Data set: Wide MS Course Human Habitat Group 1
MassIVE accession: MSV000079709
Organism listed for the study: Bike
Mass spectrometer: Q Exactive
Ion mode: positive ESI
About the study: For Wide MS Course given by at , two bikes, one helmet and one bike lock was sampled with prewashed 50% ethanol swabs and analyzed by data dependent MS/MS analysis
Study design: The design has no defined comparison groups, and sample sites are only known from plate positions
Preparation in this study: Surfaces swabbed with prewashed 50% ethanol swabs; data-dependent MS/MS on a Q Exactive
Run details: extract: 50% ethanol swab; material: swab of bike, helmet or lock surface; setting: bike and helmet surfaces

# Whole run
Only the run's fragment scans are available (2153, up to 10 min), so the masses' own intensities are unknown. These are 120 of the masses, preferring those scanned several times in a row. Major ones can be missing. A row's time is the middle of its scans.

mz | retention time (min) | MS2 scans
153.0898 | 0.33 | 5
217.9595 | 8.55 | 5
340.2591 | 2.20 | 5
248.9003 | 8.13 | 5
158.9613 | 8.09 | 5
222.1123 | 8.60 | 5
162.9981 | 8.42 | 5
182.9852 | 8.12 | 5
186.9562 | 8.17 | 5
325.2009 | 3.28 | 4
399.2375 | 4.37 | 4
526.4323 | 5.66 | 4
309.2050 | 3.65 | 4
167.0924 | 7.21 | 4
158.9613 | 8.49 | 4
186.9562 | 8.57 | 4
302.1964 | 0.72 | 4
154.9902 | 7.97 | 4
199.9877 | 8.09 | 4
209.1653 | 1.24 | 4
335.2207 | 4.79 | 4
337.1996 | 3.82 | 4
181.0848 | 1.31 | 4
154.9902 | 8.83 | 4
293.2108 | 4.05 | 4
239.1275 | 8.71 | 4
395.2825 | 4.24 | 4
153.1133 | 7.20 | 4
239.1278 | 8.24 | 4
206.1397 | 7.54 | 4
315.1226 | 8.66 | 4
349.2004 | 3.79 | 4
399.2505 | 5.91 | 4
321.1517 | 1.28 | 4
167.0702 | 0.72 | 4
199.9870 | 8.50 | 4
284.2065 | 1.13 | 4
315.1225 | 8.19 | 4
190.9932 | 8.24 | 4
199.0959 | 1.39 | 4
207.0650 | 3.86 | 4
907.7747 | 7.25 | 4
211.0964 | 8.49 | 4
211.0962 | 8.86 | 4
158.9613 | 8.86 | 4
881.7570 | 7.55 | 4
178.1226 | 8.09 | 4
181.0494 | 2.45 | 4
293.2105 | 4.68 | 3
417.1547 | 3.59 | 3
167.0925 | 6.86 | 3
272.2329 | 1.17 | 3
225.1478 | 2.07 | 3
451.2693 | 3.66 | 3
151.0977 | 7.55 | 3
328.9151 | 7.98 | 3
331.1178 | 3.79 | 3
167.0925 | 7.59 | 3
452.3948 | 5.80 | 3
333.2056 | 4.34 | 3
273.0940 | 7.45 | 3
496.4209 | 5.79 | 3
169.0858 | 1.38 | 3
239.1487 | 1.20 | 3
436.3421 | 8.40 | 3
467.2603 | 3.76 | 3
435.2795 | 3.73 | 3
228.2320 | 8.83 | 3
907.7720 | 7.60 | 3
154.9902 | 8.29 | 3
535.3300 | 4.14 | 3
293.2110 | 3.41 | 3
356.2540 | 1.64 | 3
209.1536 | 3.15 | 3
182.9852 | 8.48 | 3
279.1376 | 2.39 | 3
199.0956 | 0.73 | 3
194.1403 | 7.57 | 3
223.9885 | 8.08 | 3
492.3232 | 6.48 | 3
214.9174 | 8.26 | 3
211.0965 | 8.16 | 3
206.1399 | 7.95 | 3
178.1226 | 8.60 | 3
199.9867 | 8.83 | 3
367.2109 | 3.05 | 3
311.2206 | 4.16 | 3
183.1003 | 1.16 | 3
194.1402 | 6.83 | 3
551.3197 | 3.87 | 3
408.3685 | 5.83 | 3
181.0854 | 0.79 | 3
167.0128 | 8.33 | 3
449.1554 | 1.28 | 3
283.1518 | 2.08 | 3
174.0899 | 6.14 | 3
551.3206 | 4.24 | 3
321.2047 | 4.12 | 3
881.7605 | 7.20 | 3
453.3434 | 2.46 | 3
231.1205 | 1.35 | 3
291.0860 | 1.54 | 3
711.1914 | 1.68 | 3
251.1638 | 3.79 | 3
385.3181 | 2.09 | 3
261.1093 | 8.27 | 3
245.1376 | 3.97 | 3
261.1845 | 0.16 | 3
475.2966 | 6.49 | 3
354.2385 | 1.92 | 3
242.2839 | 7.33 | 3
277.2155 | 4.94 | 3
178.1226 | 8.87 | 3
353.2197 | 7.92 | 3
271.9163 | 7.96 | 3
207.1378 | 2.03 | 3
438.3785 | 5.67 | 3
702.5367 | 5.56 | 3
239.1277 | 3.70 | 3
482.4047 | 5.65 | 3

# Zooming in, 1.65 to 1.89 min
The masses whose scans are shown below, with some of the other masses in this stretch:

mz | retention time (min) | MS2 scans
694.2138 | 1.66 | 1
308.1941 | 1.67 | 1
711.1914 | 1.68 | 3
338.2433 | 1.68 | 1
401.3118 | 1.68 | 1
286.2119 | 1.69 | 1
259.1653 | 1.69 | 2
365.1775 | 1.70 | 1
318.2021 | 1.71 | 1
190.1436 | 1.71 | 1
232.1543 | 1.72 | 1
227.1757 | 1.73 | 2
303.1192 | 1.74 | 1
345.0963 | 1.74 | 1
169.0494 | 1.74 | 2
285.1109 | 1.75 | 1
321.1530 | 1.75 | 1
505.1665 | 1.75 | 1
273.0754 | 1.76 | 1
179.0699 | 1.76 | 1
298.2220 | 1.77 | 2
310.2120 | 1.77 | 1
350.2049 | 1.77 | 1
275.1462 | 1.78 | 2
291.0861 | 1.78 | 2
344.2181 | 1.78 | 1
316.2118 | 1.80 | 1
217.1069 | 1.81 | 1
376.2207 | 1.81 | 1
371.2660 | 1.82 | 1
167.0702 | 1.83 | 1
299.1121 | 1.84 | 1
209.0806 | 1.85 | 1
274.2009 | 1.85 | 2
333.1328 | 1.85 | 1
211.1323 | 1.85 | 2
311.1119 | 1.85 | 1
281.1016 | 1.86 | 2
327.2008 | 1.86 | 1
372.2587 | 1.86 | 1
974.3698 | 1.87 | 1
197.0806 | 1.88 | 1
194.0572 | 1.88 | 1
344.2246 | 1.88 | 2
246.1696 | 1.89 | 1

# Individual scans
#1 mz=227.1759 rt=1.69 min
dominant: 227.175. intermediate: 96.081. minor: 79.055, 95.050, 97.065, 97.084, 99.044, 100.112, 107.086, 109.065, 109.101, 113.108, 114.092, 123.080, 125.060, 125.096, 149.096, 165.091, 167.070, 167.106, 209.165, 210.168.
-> Composition C12H23N2O2+; not identified further. (p = 0.96).
Peak formulas, by exact mass:
  79.055 = C6H7+ (loss of C6H16N2O2)
  95.050 = C6H7O+ (loss of C6H16N2O)
  96.081 = C6H10N+ (loss of C6H13NO2)
  97.065 = C6H9O+ (loss of C6H14N2O)
  99.044 = C5H7O2+ (loss of C7H16N2)
  100.112 = C6H14N+ (loss of C6H9NO2)
  107.086 = C8H11+ (loss of C4H12N2O2)
  109.065 = C7H9O+ (loss of C5H14N2O)
  109.101 = C8H13+ (loss of C4H10N2O2)
  113.108 = C6H13N2+ (loss of C6H10O2)
  114.092 = C6H12NO+ (loss of C6H11NO)
  125.060 = C7H9O2+ (loss of C5H14N2)
  149.096 = C10H13O+
  167.106 = C10H15O2+ (loss of C2H8N2)
  209.165 = C12H21N2O+ (loss of H2O)
  227.175 = precursor

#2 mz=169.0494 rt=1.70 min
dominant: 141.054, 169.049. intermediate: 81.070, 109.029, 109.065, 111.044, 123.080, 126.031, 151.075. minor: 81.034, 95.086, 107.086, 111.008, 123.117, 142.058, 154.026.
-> Composition C8H9O4+; not identified further. (p = 1.00).
Peak formulas, by exact mass:
  81.034 = C5H5O+ (loss of C3H4O3)
  81.070 = C6H9+ (loss of C2O4)
  109.029 = C6H5O2+ (loss of C2H4O2)
  111.008 = C5H3O3+ (loss of C3H6O)
  111.044 = C6H7O2+ (loss of C2H2O2)
  126.031 = C6H6O3+•
  141.054 = C7H9O3+ (loss of CO)
  169.049 = precursor

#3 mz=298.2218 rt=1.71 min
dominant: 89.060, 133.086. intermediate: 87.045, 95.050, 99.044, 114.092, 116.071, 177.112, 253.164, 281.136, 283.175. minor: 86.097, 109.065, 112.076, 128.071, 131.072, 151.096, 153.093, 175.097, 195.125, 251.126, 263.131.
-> Ion formula probably C13H32NO6+. (p = 0.74).
Peak formulas, by exact mass:
  87.045 = C4H7O2+
  89.060 = C4H9O2+
  95.050 = C6H7O+
  99.044 = C5H7O2+
  109.065 = C7H9O+
  133.086 = C6H13O3+
  151.096 = C6H15O4+ (loss of C7H17NO2)
  253.164 = C11H25O6+ (loss of C2H7N)

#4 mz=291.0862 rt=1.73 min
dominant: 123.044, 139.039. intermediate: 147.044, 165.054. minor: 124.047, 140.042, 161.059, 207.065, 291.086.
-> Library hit: epicatechin; C15H14O6; [M+H]+; Oc1cc(O)c2c(c1)OC(c1ccc(O)c(O)c1)C(O)C2. Alternative with the same formula: 3`,4,4`,5,7-Pentahydroxyflavan (Oc1cc(O)c2c(c1)OC(c1ccc(O)c(O)c1)CC2O).
Peak formulas, by exact mass:
  123.044 = C7H7O2+ (loss of C8H8O4)
  139.039 = C7H7O3+ (loss of C8H8O3)
  147.044 = C9H7O2+ (loss of C6H8O4)
  161.059 = C10H9O2+ (loss of C5H6O4)
  165.054 = C9H9O3+ (loss of C6H6O3)
  207.065 = C11H11O4+ (loss of C4H4O2)
  291.086 = precursor

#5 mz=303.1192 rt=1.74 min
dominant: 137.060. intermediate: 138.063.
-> Ranked ion formulas (unconfirmed): C12H19N2O7+ 0.20.

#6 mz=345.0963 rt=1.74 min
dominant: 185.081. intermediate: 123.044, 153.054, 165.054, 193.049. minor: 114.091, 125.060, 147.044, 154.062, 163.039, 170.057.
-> Ion C18H17O7+, likely [M+H]+ of C18H16O7; structure open. (p = 0.81).
Peak formulas, by exact mass:
  123.044 = C7H7O2+
  125.060 = C7H9O2+
  147.044 = C9H7O2+ (loss of C9H10O5)
  153.054 = C8H9O3+ (loss of C10H8O4)
  163.039 = C9H7O3+ (loss of C9H10O4)
  165.054 = C9H9O3+ (loss of C9H8O4)
  193.049 = C10H9O4+ (loss of C8H8O3)

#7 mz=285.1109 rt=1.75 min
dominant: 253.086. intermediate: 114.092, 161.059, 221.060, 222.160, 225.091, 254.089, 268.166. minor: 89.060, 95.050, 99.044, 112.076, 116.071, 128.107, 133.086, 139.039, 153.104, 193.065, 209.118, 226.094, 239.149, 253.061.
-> Precursor loses CH4O to 253.086, C2H4O2 to 225.091. Low-mass fragments fit 133.086 C6H13O3+, 128.107 C7H14NO+, 116.071 C5H10NO2+, 114.092 C6H12NO+, 112.076 C6H10NO+, 99.044 C5H7O2+, 95.050 C6H7O+, 89.060 C4H9O2+.

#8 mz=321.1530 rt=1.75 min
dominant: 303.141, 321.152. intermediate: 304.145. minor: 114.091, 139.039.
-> Low-mass fragments fit 139.039 C7H7O3+. Ranked ion formulas (unconfirmed): C18H25O3S+ 0.38.

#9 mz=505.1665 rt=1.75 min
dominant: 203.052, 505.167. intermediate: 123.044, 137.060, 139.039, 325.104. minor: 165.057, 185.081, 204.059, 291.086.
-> Level 3: C23H30O11 | [M+Na]+ | Hovetrichoside A or isomer | OC1C(O)C(CO)OC(OC(c2ccc(O)c(OC)c2)C(CO)c2ccc(O)c(OC)c2)C1O.
Peak formulas, by exact mass:
  137.060 = C8H9O2+
  203.052 = C6H12NaO6+
  325.104 = C17H18NaO5+ (loss of C6H12O6)
  505.167 = precursor

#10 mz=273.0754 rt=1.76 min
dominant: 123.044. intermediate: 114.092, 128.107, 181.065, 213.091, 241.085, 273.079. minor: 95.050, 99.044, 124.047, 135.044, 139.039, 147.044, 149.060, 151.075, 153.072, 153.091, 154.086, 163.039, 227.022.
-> Composition C15H13O5+; not identified further. (p = 0.97).
Peak formulas, by exact mass:
  95.050 = C6H7O+ (loss of C9H6O4)
  99.044 = C5H7O2+ (loss of C10H6O3)
  123.044 = C7H7O2+ (loss of C8H6O3)
  135.044 = C8H7O2+ (loss of C7H6O3)
  139.039 = C7H7O3+ (loss of C8H6O2)
  147.044 = C9H7O2+ (loss of C6H6O3)
  149.060 = C9H9O2+ (loss of C6H4O3)
  163.039 = C9H7O3+ (loss of C6H6O2)
  181.065 = C13H9O+ (loss of C2H4O4)

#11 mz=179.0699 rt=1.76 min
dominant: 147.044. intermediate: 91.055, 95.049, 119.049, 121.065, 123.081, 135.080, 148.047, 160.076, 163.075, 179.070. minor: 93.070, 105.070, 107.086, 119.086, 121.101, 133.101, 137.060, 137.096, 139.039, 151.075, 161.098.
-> Composition C10H11O3+; not identified further. (p = 1.00).
Peak formulas, by exact mass:
  91.055 = C7H7+ (loss of C3H4O3)
  93.070 = C7H9+ (loss of C3H2O3)
  95.049 = C6H7O+ (loss of C4H4O2)
  105.070 = C8H9+ (loss of C2H2O3)
  107.086 = C8H11+ (loss of C2O3)
  119.049 = C8H7O+ (loss of C2H4O2)
  121.065 = C8H9O+ (loss of C2H2O2)
  137.060 = C8H9O2+ (loss of C2H2O)
  139.039 = C7H7O3+ (loss of C3H4)
  147.044 = C9H7O2+ (loss of CH4O)
  151.075 = C9H11O2+ (loss of CO)
  179.070 = precursor

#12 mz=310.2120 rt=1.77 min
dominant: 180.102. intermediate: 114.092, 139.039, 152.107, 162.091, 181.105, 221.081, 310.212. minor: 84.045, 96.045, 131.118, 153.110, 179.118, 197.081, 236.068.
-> Composition C16H28N3O3+; not identified further. (p = 0.99).
Peak formulas, by exact mass:
  84.045 = C4H6NO+
  96.045 = C5H6NO+
  114.092 = C6H12NO+ (loss of C10H16N2O2)
  131.118 = C6H15N2O+ (loss of C10H13NO2)
  139.039 = C7H7O3+ (loss of C9H21N3)
  152.107 = C9H14NO+ (loss of C7H14N2O2)
  162.091 = C10H12NO+ (loss of C6H16N2O2)
  179.118 = C10H15N2O+ (loss of C6H13NO2)
  180.102 = C10H14NO2+ (loss of C6H14N2O)
  310.212 = precursor

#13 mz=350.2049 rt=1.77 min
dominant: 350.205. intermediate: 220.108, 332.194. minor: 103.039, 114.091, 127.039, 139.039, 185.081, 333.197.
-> Precursor loses H2O to 332.194. Low-mass fragments fit 139.039 C7H7O3+, 127.039 C6H7O3+, 114.091 C6H12NO+, 103.039 C4H7O3+. Ranked ion formulas (unconfirmed): C16H29N3NaO4+ 0.34.

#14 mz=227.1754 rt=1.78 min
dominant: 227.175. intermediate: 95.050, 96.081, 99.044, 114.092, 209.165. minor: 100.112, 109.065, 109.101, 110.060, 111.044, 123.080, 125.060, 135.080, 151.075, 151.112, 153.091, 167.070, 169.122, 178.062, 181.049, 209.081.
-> Ion formula probably C12H23N2O2+. (p = 0.80).
Peak formulas, by exact mass:
  95.050 = C6H7O+ (loss of C6H16N2O)
  96.081 = C6H10N+ (loss of C6H13NO2)
  99.044 = C5H7O2+ (loss of C7H16N2)
  100.112 = C6H14N+ (loss of C6H9NO2)
  109.065 = C7H9O+ (loss of C5H14N2O)
  109.101 = C8H13+ (loss of C4H10N2O2)
  110.060 = C6H8NO+ (loss of C6H15NO)
  111.044 = C6H7O2+ (loss of C6H16N2)
  114.092 = C6H12NO+ (loss of C6H11NO)
  125.060 = C7H9O2+ (loss of C5H14N2)
  151.112 = C10H15O+ (loss of C2H8N2O)
  153.091 = C9H13O2+ (loss of C3H10N2)
  169.122 = C10H17O2+ (loss of C2H6N2)
  209.165 = C12H21N2O+ (loss of H2O)
  227.175 = precursor

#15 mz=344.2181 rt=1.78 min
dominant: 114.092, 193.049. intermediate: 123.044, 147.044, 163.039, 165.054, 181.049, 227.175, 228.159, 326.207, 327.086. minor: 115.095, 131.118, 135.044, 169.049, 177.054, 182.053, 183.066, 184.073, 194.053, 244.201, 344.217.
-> Ion formula probably C16H30N3O5+. (p = 0.58).
Peak formulas, by exact mass:
  114.092 = C6H12NO+
  123.044 = C7H7O2+
  131.118 = C6H15N2O+
  135.044 = C8H7O2+
  147.044 = C9H7O2+
  163.039 = C9H7O3+
  165.054 = C9H9O3+
  169.049 = C8H9O4+ (loss of C8H21N3O)
  177.054 = C10H9O3+
  181.049 = C9H9O4+
  183.066 = C9H11O4+ (loss of C7H19N3O)
  227.175 = C12H23N2O2+ (loss of C4H7NO3)
  228.159 = C12H22NO3+ (loss of C4H8N2O2)
  244.201 = C12H26N3O2+ (loss of C4H4O3)
  326.207 = C16H28N3O4+ (loss of H2O)
  344.217 = precursor

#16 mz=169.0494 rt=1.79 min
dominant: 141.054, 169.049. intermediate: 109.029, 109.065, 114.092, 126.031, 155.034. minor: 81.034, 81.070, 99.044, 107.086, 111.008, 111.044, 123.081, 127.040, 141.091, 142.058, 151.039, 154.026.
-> Ion C8H9O4+, likely [M+H]+ of C8H8O4; structure open. (p = 0.84).
Peak formulas, by exact mass:
  81.034 = C5H5O+ (loss of C3H4O3)
  81.070 = C6H9+ (loss of C2O4)
  99.044 = C5H7O2+ (loss of C3H2O2)
  109.029 = C6H5O2+ (loss of C2H4O2)
  111.008 = C5H3O3+ (loss of C3H6O)
  111.044 = C6H7O2+ (loss of C2H2O2)
  126.031 = C6H6O3+•
  127.040 = C6H7O3+ (loss of C2H2O)
  141.054 = C7H9O3+ (loss of CO)
  151.039 = C8H7O3+ (loss of H2O)
  155.034 = C7H7O4+ (loss of CH2)
  169.049 = precursor

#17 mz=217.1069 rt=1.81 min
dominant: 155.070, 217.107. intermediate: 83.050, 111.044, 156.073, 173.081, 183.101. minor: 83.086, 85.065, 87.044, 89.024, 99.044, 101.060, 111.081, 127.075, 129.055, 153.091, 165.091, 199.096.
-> Ion formula probably C10H17O5+. (p = 0.59).
Peak formulas, by exact mass:
  83.050 = C5H7O+ (loss of C5H10O4)
  83.086 = C6H11+ (loss of C4H6O5)
  85.065 = C5H9O+ (loss of C5H8O4)
  87.044 = C4H7O2+ (loss of C6H10O3)
  89.024 = C3H5O3+ (loss of C7H12O2)
  99.044 = C5H7O2+ (loss of C5H10O3)
  101.060 = C5H9O2+ (loss of C5H8O3)
  111.044 = C6H7O2+ (loss of C4H10O3)
  111.081 = C7H11O+ (loss of C3H6O4)
  127.075 = C7H11O2+ (loss of C3H6O3)
  129.055 = C6H9O3+ (loss of C4H8O2)
  153.091 = C9H13O2+ (loss of CH2O2 + H2O)
  155.070 = C8H11O3+ (loss of C2H6O2)
  173.081 = C8H13O4+ (loss of C2H4O)
  199.096 = C10H15O4+ (loss of H2O)
  217.107 = precursor

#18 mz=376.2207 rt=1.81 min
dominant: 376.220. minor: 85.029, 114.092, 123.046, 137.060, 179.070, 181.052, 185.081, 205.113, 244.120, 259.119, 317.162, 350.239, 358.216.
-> Composition C18H31N3NaO4+; not identified further. Another ion of the same compound would help confirm this. (p = 0.97).
Peak formulas, by exact mass:
  85.029 = C4H5O2+
  114.092 = C6H12NO+
  137.060 = C8H9O2+
  179.070 = C10H11O3+ (loss of C8H20N3NaO)
  181.052 = C12H7NO+•
  185.081 = C9H13O4+ (loss of C9H18N3Na)
  244.120 = C12H17N2NaO2+•
  259.119 = C13H18NNaO3+•
  376.220 = precursor

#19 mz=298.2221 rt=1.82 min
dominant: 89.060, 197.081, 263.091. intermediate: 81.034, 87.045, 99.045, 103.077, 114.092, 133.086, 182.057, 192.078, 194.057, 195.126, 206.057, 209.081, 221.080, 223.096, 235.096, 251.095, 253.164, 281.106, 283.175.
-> Ion formula probably C13H32NO6+. A better scan would help confirm this. Much of the strong signal is not assigned to this ion.

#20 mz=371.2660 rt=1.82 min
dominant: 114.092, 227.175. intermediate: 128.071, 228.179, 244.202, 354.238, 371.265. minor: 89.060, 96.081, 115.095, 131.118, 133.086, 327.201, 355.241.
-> Ion C18H35N4O4+, likely [M+H]+ of C18H34N4O4; structure open. (p = 0.95). Likely class: Fatty Acyls.
Peak formulas, by exact mass:
  96.081 = C6H10N+
  114.092 = C6H12NO+
  128.071 = C6H10NO2+
  131.118 = C6H15N2O+
  227.175 = C12H23N2O2+ (loss of C6H12N2O2)
  244.202 = C12H26N3O2+ (loss of C6H9NO2)
  354.238 = C18H32N3O4+ (loss of NH3)
  371.265 = precursor
Ranked candidates for C18H34N4O4 [M+H]+:
  NC(=O)CCCCCNC(=O)CCCCCNC(=O)CCCCC(N)=O (in silico), p=0.22
  none of these, p=0.78

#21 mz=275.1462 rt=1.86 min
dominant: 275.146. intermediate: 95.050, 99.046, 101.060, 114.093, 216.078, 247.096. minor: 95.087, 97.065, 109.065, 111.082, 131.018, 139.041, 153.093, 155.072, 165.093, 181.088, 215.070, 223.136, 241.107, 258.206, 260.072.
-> Composition C11H24NaO6+; not identified further. Another ion of the same compound would help confirm this.

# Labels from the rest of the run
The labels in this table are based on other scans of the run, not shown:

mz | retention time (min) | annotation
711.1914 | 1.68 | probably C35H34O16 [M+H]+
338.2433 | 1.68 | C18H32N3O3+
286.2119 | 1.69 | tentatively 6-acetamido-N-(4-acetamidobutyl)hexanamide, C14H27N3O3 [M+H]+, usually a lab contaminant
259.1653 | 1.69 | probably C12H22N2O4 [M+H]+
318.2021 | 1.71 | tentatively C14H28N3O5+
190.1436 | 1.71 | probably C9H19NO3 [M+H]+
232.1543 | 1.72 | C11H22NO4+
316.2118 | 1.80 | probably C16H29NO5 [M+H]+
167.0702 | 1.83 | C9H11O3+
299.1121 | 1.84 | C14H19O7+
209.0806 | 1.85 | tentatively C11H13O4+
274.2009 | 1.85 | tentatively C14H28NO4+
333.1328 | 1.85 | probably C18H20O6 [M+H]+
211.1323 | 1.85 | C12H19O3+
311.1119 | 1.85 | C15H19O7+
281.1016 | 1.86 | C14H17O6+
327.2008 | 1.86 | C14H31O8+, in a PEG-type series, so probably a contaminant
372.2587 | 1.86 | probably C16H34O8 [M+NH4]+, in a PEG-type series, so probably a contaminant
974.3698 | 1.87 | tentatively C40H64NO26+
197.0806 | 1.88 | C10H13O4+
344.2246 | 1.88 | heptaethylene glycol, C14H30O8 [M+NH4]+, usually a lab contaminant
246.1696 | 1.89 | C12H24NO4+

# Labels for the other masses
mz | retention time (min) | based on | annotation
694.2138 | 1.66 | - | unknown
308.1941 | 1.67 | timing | probably [M+Na]+ of the molecule that gives 286.2119 (tentatively 6-acetamido-N-(4-acetamidobutyl)hexanamide), usually a lab contaminant
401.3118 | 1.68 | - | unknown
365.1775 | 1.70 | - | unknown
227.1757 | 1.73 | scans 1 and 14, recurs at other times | C12H23N2O2+ (perhaps background, or a peak's tail)
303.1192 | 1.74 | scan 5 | unknown
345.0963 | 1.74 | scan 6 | probably C18H16O7 [M+H]+
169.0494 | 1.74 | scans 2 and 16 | probably C8H8O4 [M+H]+
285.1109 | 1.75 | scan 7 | unknown
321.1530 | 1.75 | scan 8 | unknown
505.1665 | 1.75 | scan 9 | tentatively Hovetrichoside A or an isomer, C23H30O11 [M+Na]+
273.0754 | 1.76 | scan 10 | C15H13O5+
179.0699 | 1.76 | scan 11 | C10H11O3+
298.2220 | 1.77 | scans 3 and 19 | tentatively C13H32NO6+
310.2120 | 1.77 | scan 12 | C16H28N3O3+
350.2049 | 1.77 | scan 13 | unknown
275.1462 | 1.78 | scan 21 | probably C11H24NaO6+
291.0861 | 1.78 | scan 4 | putatively epicatechin or an isomer, C15H14O6 [M+H]+
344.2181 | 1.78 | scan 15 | tentatively C16H30N3O5+
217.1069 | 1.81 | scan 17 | tentatively C10H17O5+
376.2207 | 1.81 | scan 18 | probably C18H31N3NaO4+
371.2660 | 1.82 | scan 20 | probably C18H34N4O4 [M+H]+
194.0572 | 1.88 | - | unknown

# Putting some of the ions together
- At 1.69 min, 2 masses probably come from one molecule, tentatively 6-acetamido-N-(4-acetamidobutyl)hexanamide (C14H27N3O3), usually a lab contaminant: 286.2119 [M+H]+ and 308.1941 [M+Na]+.